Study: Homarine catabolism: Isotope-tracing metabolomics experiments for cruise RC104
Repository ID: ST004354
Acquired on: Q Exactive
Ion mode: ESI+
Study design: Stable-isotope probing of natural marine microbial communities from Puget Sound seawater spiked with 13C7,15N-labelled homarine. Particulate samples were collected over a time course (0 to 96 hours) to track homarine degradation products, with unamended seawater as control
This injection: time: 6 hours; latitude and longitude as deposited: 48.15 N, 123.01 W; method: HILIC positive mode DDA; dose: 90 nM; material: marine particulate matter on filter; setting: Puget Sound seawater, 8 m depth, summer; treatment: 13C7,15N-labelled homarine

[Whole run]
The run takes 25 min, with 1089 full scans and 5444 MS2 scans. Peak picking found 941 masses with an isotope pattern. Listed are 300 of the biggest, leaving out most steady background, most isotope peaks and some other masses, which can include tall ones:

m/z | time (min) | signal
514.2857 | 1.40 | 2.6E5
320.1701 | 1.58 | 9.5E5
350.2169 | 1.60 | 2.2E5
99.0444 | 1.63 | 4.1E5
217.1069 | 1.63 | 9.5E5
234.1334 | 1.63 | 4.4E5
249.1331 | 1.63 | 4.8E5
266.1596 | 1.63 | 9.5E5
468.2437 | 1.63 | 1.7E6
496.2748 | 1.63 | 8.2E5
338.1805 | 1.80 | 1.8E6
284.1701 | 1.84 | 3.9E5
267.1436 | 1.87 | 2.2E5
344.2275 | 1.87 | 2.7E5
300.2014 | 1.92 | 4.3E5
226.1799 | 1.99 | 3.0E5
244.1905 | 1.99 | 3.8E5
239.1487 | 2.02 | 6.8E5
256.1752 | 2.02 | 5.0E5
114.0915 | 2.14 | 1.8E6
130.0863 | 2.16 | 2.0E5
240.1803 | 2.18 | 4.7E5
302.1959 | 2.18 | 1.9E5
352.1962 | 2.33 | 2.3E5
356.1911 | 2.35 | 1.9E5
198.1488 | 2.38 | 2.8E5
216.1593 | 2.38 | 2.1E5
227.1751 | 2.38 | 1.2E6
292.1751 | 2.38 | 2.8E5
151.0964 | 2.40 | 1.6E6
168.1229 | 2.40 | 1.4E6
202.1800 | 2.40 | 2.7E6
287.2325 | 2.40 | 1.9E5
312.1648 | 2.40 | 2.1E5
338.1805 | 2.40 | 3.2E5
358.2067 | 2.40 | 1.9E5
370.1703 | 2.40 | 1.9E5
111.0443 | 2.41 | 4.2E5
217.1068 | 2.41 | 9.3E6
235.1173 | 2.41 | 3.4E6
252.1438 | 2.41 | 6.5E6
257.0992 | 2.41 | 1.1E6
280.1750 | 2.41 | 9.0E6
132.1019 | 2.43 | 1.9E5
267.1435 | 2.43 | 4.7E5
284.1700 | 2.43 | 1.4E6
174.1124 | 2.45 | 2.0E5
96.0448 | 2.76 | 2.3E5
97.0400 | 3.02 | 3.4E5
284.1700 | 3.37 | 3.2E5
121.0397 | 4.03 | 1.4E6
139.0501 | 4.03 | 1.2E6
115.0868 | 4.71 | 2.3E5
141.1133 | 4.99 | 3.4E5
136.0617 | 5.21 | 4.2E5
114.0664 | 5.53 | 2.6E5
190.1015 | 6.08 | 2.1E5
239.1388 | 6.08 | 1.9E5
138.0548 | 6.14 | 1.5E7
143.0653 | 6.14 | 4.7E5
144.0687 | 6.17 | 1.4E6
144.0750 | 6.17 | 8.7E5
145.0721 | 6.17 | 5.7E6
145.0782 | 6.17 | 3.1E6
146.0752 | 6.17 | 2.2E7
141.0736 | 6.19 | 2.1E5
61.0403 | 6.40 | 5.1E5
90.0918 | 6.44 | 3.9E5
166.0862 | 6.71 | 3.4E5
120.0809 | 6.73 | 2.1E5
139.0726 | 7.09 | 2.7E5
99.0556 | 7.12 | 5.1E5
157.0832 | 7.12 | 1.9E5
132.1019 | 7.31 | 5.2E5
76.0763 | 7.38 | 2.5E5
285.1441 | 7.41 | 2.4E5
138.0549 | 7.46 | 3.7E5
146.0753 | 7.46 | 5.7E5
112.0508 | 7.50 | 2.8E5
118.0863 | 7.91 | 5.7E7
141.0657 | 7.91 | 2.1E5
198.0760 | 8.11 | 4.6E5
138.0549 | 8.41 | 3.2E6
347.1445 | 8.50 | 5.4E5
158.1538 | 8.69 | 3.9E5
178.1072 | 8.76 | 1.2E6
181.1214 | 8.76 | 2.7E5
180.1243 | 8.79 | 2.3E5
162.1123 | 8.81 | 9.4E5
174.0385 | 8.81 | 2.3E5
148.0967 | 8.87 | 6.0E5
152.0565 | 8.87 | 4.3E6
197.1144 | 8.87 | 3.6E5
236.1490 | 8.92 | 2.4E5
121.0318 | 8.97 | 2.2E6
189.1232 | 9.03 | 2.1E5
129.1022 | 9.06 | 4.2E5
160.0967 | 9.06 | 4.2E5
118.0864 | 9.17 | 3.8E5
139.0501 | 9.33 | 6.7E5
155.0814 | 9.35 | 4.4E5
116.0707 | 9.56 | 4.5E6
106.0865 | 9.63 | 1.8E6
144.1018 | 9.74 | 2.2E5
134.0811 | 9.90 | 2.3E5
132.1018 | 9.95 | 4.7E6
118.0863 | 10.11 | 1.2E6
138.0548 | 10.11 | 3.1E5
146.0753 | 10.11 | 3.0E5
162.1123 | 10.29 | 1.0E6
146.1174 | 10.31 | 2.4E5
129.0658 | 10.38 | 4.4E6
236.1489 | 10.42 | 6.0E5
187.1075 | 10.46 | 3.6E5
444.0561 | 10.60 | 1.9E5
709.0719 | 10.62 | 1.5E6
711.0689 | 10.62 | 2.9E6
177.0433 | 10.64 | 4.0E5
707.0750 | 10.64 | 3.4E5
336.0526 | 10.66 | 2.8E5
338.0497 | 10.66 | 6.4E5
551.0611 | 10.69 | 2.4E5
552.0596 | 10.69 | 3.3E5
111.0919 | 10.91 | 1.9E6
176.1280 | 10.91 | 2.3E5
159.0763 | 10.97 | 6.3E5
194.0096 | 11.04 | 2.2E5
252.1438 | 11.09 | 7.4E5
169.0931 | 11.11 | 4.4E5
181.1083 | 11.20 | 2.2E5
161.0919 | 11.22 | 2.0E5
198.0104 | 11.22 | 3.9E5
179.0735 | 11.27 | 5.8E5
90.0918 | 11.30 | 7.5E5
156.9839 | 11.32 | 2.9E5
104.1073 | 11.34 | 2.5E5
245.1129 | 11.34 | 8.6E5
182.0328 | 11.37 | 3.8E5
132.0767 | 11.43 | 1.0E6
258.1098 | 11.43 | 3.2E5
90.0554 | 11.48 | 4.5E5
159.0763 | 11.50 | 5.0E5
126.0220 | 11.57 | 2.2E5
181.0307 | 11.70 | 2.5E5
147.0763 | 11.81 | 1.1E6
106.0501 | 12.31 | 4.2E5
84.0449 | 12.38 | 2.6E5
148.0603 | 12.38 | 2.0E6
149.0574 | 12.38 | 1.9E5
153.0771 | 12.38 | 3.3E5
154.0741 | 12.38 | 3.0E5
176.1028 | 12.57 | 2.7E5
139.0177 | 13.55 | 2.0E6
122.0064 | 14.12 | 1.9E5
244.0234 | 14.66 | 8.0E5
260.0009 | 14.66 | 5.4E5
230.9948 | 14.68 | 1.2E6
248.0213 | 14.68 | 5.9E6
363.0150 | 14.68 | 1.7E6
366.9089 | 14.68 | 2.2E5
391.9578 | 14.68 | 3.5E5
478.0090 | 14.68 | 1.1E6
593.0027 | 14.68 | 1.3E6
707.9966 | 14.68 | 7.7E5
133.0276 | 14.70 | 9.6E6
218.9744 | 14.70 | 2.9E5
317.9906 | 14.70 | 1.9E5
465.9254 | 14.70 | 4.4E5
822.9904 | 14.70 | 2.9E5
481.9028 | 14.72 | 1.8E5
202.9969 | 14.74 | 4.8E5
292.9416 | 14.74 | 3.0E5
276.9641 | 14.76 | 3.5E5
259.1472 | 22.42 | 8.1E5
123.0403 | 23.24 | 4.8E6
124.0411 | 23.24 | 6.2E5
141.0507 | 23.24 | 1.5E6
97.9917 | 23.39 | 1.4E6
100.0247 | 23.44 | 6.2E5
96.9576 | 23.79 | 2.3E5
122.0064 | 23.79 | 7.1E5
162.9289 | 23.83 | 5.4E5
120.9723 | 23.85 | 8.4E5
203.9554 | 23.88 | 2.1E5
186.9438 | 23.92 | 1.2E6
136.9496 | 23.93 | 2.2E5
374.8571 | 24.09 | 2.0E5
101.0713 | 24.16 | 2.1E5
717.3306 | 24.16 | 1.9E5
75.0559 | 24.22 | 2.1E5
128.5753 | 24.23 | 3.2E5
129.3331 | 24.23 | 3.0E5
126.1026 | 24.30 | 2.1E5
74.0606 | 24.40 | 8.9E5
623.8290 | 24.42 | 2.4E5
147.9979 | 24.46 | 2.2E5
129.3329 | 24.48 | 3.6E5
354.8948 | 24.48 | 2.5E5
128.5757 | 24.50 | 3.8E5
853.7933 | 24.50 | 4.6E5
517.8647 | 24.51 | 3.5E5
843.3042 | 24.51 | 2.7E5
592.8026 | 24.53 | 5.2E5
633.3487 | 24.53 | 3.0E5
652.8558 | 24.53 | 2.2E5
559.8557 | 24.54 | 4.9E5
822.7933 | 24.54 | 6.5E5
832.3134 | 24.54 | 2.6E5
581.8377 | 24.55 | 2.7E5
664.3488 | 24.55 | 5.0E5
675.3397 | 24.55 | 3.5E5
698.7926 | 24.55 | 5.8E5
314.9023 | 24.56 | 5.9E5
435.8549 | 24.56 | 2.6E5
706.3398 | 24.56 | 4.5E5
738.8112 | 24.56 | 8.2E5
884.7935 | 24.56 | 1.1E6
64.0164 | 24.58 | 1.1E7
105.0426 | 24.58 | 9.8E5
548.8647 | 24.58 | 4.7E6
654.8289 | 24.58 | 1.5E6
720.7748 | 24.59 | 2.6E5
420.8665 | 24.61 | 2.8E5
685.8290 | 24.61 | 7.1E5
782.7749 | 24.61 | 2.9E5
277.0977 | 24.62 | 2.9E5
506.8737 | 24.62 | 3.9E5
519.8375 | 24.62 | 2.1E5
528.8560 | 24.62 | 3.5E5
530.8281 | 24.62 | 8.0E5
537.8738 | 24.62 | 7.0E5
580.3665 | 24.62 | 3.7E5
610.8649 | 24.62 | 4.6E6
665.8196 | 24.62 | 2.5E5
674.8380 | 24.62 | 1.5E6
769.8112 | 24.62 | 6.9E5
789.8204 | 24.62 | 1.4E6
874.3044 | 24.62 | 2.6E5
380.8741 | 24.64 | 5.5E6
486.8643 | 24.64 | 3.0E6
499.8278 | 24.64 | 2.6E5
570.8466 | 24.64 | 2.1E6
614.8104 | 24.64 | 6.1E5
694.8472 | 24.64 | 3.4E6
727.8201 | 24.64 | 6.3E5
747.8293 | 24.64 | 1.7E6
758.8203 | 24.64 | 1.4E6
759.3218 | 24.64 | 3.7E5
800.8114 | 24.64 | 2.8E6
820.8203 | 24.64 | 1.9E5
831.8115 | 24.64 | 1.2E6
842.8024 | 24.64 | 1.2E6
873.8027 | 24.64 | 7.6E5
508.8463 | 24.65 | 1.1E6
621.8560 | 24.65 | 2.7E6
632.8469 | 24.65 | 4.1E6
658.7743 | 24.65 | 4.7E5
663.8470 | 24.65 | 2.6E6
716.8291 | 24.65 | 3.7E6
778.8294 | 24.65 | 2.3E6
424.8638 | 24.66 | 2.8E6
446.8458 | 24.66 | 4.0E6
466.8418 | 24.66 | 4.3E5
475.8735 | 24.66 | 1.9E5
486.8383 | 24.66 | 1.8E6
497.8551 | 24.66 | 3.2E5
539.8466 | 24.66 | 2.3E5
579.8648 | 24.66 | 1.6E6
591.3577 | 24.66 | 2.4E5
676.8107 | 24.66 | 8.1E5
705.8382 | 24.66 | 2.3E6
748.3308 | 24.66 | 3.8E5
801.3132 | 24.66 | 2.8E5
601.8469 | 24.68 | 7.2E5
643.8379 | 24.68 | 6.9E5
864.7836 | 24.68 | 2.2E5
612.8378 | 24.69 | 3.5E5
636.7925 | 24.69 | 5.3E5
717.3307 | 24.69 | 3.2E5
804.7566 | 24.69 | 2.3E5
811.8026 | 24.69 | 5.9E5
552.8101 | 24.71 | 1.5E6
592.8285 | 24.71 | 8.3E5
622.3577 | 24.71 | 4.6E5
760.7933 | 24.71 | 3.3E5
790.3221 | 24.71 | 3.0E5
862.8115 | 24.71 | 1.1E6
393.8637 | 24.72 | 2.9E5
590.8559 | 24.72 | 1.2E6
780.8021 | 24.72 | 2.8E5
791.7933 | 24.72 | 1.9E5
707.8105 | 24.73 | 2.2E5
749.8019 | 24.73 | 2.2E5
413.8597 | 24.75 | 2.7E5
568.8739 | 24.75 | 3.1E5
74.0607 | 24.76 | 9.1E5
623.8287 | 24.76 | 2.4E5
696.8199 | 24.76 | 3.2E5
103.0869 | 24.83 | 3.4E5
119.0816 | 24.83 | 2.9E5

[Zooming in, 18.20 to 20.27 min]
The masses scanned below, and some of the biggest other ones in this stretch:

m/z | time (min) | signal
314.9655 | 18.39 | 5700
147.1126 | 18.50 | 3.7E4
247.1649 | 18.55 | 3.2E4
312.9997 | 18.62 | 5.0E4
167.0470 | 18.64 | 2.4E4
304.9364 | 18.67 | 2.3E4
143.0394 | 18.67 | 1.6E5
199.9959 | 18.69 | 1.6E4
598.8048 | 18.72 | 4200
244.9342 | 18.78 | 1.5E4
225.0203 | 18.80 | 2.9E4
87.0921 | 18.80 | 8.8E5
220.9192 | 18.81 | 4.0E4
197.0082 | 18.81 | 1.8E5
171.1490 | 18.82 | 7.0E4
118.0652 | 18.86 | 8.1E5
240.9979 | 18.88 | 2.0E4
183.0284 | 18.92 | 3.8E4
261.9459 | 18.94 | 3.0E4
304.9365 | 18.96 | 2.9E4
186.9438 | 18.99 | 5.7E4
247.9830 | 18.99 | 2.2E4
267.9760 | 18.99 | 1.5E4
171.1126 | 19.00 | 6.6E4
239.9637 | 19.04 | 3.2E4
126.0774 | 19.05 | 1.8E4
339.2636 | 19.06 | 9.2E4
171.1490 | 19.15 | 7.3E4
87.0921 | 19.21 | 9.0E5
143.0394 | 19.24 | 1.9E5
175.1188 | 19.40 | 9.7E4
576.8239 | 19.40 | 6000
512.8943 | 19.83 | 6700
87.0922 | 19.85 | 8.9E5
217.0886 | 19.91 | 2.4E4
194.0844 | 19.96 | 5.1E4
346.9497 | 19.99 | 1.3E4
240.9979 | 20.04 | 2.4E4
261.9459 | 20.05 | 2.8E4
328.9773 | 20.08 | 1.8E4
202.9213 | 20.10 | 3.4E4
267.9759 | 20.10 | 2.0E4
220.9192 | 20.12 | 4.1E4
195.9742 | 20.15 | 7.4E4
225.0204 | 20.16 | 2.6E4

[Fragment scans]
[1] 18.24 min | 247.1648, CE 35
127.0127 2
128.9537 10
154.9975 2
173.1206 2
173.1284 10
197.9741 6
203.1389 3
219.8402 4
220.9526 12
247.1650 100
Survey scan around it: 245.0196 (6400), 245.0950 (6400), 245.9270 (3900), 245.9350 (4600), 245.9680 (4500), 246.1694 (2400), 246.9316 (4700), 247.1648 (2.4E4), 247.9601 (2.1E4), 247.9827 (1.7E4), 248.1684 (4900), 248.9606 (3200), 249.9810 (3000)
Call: Low-mass fragments fit 173.1284 C8H17N2O2+.

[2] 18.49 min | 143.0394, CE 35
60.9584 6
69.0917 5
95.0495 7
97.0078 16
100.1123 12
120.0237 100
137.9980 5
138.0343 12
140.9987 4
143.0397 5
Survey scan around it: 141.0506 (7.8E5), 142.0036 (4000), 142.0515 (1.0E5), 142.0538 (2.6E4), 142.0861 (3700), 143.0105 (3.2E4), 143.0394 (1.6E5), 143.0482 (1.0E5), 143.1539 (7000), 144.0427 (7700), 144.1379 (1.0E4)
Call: Low-mass fragments fit 95.0495 C6H7O+. The spectrum may be mixed.

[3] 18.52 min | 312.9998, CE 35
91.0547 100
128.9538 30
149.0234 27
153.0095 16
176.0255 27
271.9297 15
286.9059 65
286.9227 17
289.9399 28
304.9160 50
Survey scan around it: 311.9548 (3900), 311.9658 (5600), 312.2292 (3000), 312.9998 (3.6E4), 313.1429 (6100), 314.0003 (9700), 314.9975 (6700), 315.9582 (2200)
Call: Low-mass fragments fit 149.0234 C8H5O3+, 91.0547 C7H7+. Often a marker: 149.0234 (phthalate), 91.0547 (benzyl or tropylium); isomers are possible.

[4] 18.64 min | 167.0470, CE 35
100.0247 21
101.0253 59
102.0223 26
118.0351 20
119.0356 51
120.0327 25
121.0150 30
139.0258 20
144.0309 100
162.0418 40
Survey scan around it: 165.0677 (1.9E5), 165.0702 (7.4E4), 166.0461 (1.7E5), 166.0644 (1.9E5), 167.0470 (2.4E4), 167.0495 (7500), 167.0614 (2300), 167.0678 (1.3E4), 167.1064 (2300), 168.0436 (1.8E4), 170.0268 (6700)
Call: No confident match or formula. The spectrum may be mixed.

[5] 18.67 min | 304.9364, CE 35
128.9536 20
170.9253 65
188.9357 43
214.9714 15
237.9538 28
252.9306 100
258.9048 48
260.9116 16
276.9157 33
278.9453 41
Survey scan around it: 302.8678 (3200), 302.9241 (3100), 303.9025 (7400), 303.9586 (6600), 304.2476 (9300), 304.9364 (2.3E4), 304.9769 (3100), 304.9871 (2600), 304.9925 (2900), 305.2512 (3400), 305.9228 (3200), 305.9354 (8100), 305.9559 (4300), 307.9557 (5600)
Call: Reads as inorganic or metal-containing ion. Estimated probability 0.80.

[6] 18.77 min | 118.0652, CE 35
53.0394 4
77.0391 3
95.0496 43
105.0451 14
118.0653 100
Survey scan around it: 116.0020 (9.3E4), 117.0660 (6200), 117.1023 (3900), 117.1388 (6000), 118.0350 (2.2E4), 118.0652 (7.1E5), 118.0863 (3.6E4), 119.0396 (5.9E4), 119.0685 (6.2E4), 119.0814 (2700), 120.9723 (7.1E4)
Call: Assigned product ions: 77.0391 C6H5+, 53.0394 C4H5+. Best ion formula, uncertain: C8H8N+.

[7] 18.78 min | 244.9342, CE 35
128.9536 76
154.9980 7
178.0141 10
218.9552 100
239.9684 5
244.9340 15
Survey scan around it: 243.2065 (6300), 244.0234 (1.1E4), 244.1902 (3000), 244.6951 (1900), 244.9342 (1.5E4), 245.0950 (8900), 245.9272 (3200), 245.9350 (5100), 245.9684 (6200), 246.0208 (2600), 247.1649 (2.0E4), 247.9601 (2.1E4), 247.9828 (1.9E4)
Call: Reads as inorganic or metal-containing ion. Estimated probability 0.80.

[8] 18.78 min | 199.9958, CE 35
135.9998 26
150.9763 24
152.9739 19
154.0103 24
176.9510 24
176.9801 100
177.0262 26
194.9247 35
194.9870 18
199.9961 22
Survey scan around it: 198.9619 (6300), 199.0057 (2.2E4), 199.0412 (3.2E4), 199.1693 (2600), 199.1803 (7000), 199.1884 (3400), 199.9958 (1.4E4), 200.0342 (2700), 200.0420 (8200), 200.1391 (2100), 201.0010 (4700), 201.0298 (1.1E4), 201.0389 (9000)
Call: Reads as inorganic or metal-containing ion. Estimated probability 0.80.

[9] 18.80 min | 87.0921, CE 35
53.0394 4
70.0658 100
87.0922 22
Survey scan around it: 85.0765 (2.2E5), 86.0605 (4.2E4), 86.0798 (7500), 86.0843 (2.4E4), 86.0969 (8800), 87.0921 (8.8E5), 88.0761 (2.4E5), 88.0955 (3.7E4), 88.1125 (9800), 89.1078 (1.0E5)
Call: C4H11N2+; most likely C4H10N2 as [M+H]+. No structure assigned. Estimated probability 0.87.

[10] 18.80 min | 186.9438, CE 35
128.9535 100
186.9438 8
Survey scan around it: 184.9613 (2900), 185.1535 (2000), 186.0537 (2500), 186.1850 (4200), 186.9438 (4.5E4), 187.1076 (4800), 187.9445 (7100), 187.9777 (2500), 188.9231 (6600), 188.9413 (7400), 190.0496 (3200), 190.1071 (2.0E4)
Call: Reads as inorganic or metal-containing ion. Estimated probability 0.80.

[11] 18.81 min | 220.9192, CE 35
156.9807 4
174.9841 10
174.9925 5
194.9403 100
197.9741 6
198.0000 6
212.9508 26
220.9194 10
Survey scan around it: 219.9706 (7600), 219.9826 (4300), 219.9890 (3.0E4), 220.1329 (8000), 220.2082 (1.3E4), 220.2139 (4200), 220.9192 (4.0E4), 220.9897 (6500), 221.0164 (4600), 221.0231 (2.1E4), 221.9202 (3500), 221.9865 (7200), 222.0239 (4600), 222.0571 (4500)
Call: Reads as inorganic or metal-containing ion. Estimated probability 0.80.

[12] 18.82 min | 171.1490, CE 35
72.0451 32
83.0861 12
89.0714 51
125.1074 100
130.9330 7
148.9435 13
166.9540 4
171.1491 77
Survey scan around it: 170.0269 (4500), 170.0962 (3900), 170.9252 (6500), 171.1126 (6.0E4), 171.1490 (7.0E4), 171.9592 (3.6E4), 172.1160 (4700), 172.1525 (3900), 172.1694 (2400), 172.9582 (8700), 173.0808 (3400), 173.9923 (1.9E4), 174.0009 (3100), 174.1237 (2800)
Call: C9H19N2O+; most likely C9H18N2O as [M+H]+. No structure assigned. A better scan would help confirm this. Estimated probability 0.90.
Candidates for C9H18N2O [M+H]+, with the chance of each:
3-Cyclohexyl-1,1-dimethylurea, CN(C)C(=O)NC1CCCCC1 14%
none of these 86%

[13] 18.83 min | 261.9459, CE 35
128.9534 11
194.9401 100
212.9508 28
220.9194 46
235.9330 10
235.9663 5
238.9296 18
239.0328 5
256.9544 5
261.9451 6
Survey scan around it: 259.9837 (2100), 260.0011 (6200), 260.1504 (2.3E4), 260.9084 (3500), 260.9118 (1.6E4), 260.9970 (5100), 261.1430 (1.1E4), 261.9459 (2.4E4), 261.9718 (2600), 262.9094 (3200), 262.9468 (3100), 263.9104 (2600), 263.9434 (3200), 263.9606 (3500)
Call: Reads as inorganic or metal-containing ion. Estimated probability 0.80.

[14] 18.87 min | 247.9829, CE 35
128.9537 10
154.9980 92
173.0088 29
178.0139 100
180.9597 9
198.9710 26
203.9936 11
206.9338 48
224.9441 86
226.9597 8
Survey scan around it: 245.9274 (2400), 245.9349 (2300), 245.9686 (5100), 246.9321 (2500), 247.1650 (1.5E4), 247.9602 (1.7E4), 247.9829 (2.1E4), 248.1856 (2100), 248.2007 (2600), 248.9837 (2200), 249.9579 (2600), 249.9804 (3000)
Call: Low-mass fragments fit 173.0088 C6H5O6+. The spectrum may be mixed.

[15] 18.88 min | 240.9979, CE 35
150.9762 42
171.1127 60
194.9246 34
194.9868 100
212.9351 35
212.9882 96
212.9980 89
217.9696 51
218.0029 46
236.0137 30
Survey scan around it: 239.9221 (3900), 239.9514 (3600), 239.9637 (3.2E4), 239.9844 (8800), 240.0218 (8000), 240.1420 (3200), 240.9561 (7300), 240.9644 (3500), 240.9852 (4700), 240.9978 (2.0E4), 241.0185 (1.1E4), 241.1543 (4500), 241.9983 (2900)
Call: Unassigned. The spectrum may be mixed.

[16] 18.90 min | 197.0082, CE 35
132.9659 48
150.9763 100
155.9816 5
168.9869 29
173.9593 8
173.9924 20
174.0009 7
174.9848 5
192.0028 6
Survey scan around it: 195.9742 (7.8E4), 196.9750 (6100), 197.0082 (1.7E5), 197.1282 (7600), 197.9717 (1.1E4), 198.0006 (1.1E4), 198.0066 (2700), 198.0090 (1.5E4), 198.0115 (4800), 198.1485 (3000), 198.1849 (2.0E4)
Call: Reads as inorganic or metal-containing ion. Estimated probability 0.80.

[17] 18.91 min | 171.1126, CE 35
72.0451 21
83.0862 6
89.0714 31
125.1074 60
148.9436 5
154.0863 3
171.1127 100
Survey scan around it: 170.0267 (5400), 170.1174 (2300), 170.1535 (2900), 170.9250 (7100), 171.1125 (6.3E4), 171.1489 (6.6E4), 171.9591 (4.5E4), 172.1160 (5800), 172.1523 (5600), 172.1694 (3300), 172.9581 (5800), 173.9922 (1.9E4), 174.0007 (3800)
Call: Fragments: 125.1074 C7H13N2+, 89.0714 C3H9N2O+, 83.0862 C6H11+, 72.0451 C3H6NO+. C8H15N2O2+; most likely C8H14N2O2 as [M+H]+. No structure assigned. Estimated probability 0.83. The spectrum may be mixed.

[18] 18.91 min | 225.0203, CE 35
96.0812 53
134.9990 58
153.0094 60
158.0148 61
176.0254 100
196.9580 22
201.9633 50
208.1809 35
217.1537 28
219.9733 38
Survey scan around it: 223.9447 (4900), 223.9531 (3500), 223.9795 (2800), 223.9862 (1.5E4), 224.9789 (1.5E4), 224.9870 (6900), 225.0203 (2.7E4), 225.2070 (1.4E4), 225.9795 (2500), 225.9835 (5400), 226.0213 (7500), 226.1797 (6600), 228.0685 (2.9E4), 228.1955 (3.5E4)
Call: No confident match or formula. The spectrum may be mixed.

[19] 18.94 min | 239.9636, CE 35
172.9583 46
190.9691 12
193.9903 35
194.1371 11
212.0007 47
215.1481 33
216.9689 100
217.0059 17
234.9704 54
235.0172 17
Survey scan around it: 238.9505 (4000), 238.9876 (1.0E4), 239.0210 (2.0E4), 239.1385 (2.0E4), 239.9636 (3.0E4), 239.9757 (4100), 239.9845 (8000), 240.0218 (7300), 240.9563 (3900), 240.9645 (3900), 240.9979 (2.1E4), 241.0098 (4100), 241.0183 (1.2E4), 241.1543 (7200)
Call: Reads as inorganic or metal-containing ion. Estimated probability 0.80.

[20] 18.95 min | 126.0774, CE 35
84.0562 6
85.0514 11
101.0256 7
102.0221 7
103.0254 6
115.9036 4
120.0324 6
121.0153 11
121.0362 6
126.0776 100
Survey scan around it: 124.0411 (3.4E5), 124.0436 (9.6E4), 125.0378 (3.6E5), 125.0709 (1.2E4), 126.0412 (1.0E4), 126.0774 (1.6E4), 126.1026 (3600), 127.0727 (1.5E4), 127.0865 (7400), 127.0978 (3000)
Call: Ion formula C4H8N5+; adduct and structure open. The spectrum may be mixed.

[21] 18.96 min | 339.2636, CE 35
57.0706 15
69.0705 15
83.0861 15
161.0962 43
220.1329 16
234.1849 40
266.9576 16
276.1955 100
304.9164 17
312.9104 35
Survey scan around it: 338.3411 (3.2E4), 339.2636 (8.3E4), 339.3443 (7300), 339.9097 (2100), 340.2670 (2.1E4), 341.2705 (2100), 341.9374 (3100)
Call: Low-mass fragments fit 83.0861 C6H11+.

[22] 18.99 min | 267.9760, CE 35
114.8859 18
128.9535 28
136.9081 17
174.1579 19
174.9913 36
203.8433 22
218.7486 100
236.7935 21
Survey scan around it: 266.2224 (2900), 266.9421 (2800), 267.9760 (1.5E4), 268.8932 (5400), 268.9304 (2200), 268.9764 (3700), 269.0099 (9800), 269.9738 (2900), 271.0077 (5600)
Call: Reads as inorganic or metal-containing ion. Estimated probability 0.65.

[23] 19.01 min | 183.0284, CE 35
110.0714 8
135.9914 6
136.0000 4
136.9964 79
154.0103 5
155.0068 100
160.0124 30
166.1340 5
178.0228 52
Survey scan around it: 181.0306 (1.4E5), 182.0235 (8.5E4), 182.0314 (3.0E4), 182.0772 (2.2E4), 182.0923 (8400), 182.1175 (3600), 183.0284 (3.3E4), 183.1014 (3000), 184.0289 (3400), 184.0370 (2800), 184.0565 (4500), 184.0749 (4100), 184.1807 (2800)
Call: Unassigned.

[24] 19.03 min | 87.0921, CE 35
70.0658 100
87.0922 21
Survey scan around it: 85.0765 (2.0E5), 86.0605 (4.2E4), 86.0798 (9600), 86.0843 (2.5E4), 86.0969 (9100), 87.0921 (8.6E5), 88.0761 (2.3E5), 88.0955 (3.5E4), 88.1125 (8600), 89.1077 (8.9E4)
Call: C4H11N2+; most likely C4H10N2 as [M+H]+. No structure assigned. Estimated probability 0.85.
Candidates for C4H10N2 [M+H]+, with the chance of each:
2-methylprop-1-ene-1,1-diamine, CC(C)=C(N)N 11%
1-imino-2-methylpropan-2-amine, CC(C)(N)C=N 4%
but-3-ene-1,1-diamine, C=CCC(N)N 4%
2-(methylideneamino)propan-2-amine, C=NC(C)(C)N 4%
pyrrolidin-3-amine, NC1CCNC1 3%
none of these 74%

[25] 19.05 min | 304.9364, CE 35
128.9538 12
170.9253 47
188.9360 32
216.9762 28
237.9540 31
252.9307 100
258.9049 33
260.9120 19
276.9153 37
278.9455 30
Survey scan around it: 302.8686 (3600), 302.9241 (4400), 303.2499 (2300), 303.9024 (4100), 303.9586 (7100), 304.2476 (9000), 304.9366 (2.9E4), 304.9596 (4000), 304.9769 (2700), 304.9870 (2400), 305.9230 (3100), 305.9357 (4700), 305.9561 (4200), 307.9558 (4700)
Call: Reads as inorganic or metal-containing ion. Estimated probability 0.80.

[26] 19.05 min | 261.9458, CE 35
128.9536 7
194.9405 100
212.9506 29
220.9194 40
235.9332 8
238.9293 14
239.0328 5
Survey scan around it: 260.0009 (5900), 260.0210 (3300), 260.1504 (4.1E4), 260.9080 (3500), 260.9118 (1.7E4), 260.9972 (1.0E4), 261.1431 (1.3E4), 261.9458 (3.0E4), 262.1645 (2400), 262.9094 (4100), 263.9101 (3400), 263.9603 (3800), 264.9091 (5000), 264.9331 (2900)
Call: Reads as inorganic or metal-containing ion. Estimated probability 0.80.

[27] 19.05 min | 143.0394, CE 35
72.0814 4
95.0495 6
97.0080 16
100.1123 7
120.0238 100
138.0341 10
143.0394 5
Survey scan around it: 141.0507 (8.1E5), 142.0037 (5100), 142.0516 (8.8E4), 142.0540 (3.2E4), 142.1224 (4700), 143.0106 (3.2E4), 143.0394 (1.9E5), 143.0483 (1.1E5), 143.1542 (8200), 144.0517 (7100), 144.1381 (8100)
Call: Low-mass fragments fit 95.0495 C6H7O+.

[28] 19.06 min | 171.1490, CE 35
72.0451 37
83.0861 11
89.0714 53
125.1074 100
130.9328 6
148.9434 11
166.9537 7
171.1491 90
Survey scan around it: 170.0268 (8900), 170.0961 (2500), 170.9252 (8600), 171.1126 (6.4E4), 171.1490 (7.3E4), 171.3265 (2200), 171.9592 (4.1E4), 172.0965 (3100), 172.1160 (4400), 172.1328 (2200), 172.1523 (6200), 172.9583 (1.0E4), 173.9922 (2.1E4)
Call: C9H19N2O+; most likely C9H18N2O as [M+H]+. No structure assigned. A better scan would help confirm this. Estimated probability 0.90. The spectrum may be mixed.
Candidates for C9H18N2O [M+H]+, with the chance of each:
3-Cyclohexyl-1,1-dimethylurea, CN(C)C(=O)NC1CCCCC1 14%
none of these 86%

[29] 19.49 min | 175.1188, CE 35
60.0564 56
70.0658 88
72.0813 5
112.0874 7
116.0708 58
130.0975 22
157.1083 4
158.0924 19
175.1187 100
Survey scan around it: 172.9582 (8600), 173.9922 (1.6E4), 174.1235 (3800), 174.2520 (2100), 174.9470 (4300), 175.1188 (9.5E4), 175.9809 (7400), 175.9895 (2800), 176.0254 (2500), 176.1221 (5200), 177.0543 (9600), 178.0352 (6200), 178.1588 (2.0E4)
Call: Assigned product ions: 158.0924 C6H12N3O2+, 130.0975 C5H12N3O+, 116.0708 C5H10NO2+, 70.0658 C4H8N+. Neutral formula C6H14N4O2 ([M+H]+); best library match Arginine, SMILES C(CCC(N)C(=O)O)NC(=N)N. Stereochemistry is not determined.

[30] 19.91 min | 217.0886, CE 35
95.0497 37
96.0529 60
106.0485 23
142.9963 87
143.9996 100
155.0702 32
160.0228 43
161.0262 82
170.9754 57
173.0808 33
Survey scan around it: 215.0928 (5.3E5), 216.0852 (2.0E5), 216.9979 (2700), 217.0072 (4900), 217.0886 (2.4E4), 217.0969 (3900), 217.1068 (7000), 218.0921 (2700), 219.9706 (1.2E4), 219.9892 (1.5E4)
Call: Losses from the precursor: C4H8 to 161.0262. Low-mass fragments fit 155.0702 C8H11O3+, 95.0497 C6H7O+.

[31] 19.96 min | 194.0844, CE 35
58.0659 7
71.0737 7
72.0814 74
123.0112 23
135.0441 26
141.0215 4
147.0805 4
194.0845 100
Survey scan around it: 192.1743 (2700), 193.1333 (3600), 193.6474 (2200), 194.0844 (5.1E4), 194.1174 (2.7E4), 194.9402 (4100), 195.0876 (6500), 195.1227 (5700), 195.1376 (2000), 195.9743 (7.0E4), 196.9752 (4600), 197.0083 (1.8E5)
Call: Peaks explained: 123.0112 C3H7O3S+, 72.0814 C4H10N+, 58.0659 C3H8N+. Best ion formula, uncertain: C7H16NO3S+. Estimated probability 0.77.

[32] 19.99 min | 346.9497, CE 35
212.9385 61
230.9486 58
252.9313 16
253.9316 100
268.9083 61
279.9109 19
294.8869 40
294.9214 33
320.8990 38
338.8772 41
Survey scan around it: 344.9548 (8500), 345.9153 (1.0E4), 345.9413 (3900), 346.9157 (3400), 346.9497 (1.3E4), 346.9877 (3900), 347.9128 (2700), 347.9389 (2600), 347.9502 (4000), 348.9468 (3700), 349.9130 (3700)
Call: Reads as inorganic or metal-containing ion. Estimated probability 0.80.

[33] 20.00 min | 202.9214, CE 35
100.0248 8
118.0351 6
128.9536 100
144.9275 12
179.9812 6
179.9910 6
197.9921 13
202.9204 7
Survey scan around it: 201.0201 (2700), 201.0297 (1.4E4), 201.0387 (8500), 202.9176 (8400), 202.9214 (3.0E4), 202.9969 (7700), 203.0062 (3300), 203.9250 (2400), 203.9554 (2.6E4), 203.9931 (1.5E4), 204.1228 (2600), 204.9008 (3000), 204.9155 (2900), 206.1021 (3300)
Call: Reads as inorganic or metal-containing ion. Estimated probability 0.80.

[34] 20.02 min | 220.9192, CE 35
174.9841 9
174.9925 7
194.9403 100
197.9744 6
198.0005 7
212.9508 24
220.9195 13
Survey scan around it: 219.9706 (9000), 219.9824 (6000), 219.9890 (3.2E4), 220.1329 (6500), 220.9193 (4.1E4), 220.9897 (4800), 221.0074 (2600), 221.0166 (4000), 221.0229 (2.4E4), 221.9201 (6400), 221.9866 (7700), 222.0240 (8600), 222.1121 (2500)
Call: Reads as inorganic or metal-containing ion. Estimated probability 0.80.

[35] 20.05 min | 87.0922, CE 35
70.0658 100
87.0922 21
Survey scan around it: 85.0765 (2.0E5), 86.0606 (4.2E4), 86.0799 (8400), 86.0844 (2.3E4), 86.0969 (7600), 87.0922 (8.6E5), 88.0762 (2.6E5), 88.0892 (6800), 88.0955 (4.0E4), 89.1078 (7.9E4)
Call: C4H11N2+; most likely C4H10N2 as [M+H]+. No structure assigned. Estimated probability 0.85.
Candidates for C4H10N2 [M+H]+, with the chance of each:
2-methylprop-1-ene-1,1-diamine, CC(C)=C(N)N 11%
1-imino-2-methylpropan-2-amine, CC(C)(N)C=N 4%
but-3-ene-1,1-diamine, C=CCC(N)N 4%
2-(methylideneamino)propan-2-amine, C=NC(C)(C)N 4%
pyrrolidin-3-amine, NC1CCNC1 3%
none of these 74%

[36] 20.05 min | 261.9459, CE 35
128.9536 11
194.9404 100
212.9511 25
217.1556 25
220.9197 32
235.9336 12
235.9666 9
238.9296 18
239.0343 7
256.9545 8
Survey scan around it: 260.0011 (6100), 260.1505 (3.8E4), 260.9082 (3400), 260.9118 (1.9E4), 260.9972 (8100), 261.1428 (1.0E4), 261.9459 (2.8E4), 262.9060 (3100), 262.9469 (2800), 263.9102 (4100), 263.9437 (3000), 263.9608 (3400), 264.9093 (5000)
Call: Reads as inorganic or metal-containing ion. Estimated probability 0.80.

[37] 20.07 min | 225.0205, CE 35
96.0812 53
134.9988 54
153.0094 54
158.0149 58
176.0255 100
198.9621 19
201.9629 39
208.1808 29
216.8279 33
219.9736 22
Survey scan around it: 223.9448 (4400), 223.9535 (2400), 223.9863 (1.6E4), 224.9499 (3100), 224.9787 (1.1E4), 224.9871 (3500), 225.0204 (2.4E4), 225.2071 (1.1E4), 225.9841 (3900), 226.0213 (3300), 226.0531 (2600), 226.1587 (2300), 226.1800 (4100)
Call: Not annotated. The spectrum may be mixed.

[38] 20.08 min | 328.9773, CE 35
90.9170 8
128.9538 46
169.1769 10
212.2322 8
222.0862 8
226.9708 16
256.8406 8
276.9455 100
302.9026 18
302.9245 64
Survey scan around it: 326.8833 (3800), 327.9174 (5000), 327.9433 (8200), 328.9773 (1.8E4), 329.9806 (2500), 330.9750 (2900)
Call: Reads as inorganic or metal-containing ion. Estimated probability 0.80.

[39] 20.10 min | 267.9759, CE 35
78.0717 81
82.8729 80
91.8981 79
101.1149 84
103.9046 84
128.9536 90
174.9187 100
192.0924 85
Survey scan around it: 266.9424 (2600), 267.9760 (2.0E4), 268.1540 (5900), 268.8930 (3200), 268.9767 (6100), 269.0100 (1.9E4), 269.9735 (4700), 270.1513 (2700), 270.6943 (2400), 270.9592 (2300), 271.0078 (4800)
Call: Reads as inorganic or metal-containing ion. Estimated probability 0.65.

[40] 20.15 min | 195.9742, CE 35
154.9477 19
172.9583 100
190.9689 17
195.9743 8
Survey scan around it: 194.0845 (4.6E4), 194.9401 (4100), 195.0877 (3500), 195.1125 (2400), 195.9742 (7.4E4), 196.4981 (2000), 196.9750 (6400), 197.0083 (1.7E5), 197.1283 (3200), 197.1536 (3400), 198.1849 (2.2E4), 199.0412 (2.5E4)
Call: Reads as inorganic or metal-containing ion. Estimated probability 0.80.

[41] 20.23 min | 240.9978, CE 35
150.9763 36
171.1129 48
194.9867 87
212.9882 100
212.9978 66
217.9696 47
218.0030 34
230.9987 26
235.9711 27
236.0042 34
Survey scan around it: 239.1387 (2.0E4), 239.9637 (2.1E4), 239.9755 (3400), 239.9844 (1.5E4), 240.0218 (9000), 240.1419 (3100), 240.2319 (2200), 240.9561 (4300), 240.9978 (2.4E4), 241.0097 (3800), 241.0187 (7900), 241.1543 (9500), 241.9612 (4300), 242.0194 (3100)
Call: Unassigned. The spectrum may be mixed.

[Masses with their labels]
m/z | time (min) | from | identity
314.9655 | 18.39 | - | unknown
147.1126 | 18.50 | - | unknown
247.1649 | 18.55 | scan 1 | unknown
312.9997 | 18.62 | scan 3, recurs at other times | unknown (perhaps background, or a peak's tail)
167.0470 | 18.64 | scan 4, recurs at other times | unknown (perhaps background, or a peak's tail)
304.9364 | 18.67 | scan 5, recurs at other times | probably an inorganic or metal-containing ion (perhaps background, or a peak's tail)
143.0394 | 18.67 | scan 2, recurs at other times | unknown (perhaps background, or a peak's tail)
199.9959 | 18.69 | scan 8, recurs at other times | probably an inorganic or metal-containing ion (perhaps background, or a peak's tail)
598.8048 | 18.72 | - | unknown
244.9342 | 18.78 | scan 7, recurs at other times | probably an inorganic or metal-containing ion (perhaps background, or a peak's tail)
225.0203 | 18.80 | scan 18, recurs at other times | unknown (perhaps background, or a peak's tail)
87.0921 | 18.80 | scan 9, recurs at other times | probably C4H10N2 [M+H]+ (perhaps background, or a peak's tail)
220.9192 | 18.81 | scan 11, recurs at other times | probably an inorganic or metal-containing ion (perhaps background, or a peak's tail)
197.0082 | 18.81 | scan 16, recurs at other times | probably an inorganic or metal-containing ion (perhaps background, or a peak's tail)
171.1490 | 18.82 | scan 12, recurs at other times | probably C9H18N2O [M+H]+ (perhaps background, or a peak's tail)
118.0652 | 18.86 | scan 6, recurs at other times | tentatively C8H8N+ (perhaps background, or a peak's tail)
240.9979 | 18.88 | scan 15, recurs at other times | unknown (perhaps background, or a peak's tail)
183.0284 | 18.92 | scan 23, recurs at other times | unknown (perhaps background, or a peak's tail)
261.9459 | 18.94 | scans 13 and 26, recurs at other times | probably an inorganic or metal-containing ion (perhaps background, or a peak's tail)
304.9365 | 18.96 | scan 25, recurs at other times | probably an inorganic or metal-containing ion (perhaps background, or a peak's tail)
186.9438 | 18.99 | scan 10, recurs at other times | probably an inorganic or metal-containing ion (perhaps background, or a peak's tail)
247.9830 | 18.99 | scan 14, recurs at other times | unknown (perhaps background, or a peak's tail)
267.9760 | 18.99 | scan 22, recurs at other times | probably an inorganic or metal-containing ion (perhaps background, or a peak's tail)
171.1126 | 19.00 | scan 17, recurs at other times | probably C8H14N2O2 [M+H]+ (the spectrum may be mixed) (perhaps background, or a peak's tail)
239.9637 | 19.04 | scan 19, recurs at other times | probably an inorganic or metal-containing ion (perhaps background, or a peak's tail)
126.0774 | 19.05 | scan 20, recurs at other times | probably C4H8N5+ (the spectrum may be mixed) (perhaps background, or a peak's tail)
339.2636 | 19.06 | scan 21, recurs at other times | unknown (perhaps background, or a peak's tail)
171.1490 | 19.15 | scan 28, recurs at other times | probably C9H18N2O [M+H]+ (the spectrum may be mixed) (perhaps background, or a peak's tail)
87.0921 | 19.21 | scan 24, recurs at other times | probably C4H10N2 [M+H]+ (perhaps background, or a peak's tail)
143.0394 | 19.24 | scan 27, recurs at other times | unknown (perhaps background, or a peak's tail)
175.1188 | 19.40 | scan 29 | putatively Arginine, C6H14N4O2 [M+H]+
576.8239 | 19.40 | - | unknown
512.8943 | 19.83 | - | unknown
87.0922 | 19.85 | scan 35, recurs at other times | probably C4H10N2 [M+H]+ (perhaps background, or a peak's tail)
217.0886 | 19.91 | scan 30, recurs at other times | unknown (perhaps background, or a peak's tail)
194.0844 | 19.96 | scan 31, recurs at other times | tentatively C7H16NO3S+ (perhaps background, or a peak's tail)
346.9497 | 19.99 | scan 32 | probably an inorganic or metal-containing ion
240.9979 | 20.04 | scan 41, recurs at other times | unknown (perhaps background, or a peak's tail)
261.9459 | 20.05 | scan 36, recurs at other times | probably an inorganic or metal-containing ion (perhaps background, or a peak's tail)
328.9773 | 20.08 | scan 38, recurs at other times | probably an inorganic or metal-containing ion (perhaps background, or a peak's tail)
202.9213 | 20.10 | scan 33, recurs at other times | probably an inorganic or metal-containing ion (perhaps background, or a peak's tail)
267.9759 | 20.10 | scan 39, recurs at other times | probably an inorganic or metal-containing ion (perhaps background, or a peak's tail)
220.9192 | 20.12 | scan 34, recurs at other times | probably an inorganic or metal-containing ion (perhaps background, or a peak's tail)
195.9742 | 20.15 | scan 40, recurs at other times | probably an inorganic or metal-containing ion (perhaps background, or a peak's tail)
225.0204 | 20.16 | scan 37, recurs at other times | unknown (perhaps background, or a peak's tail)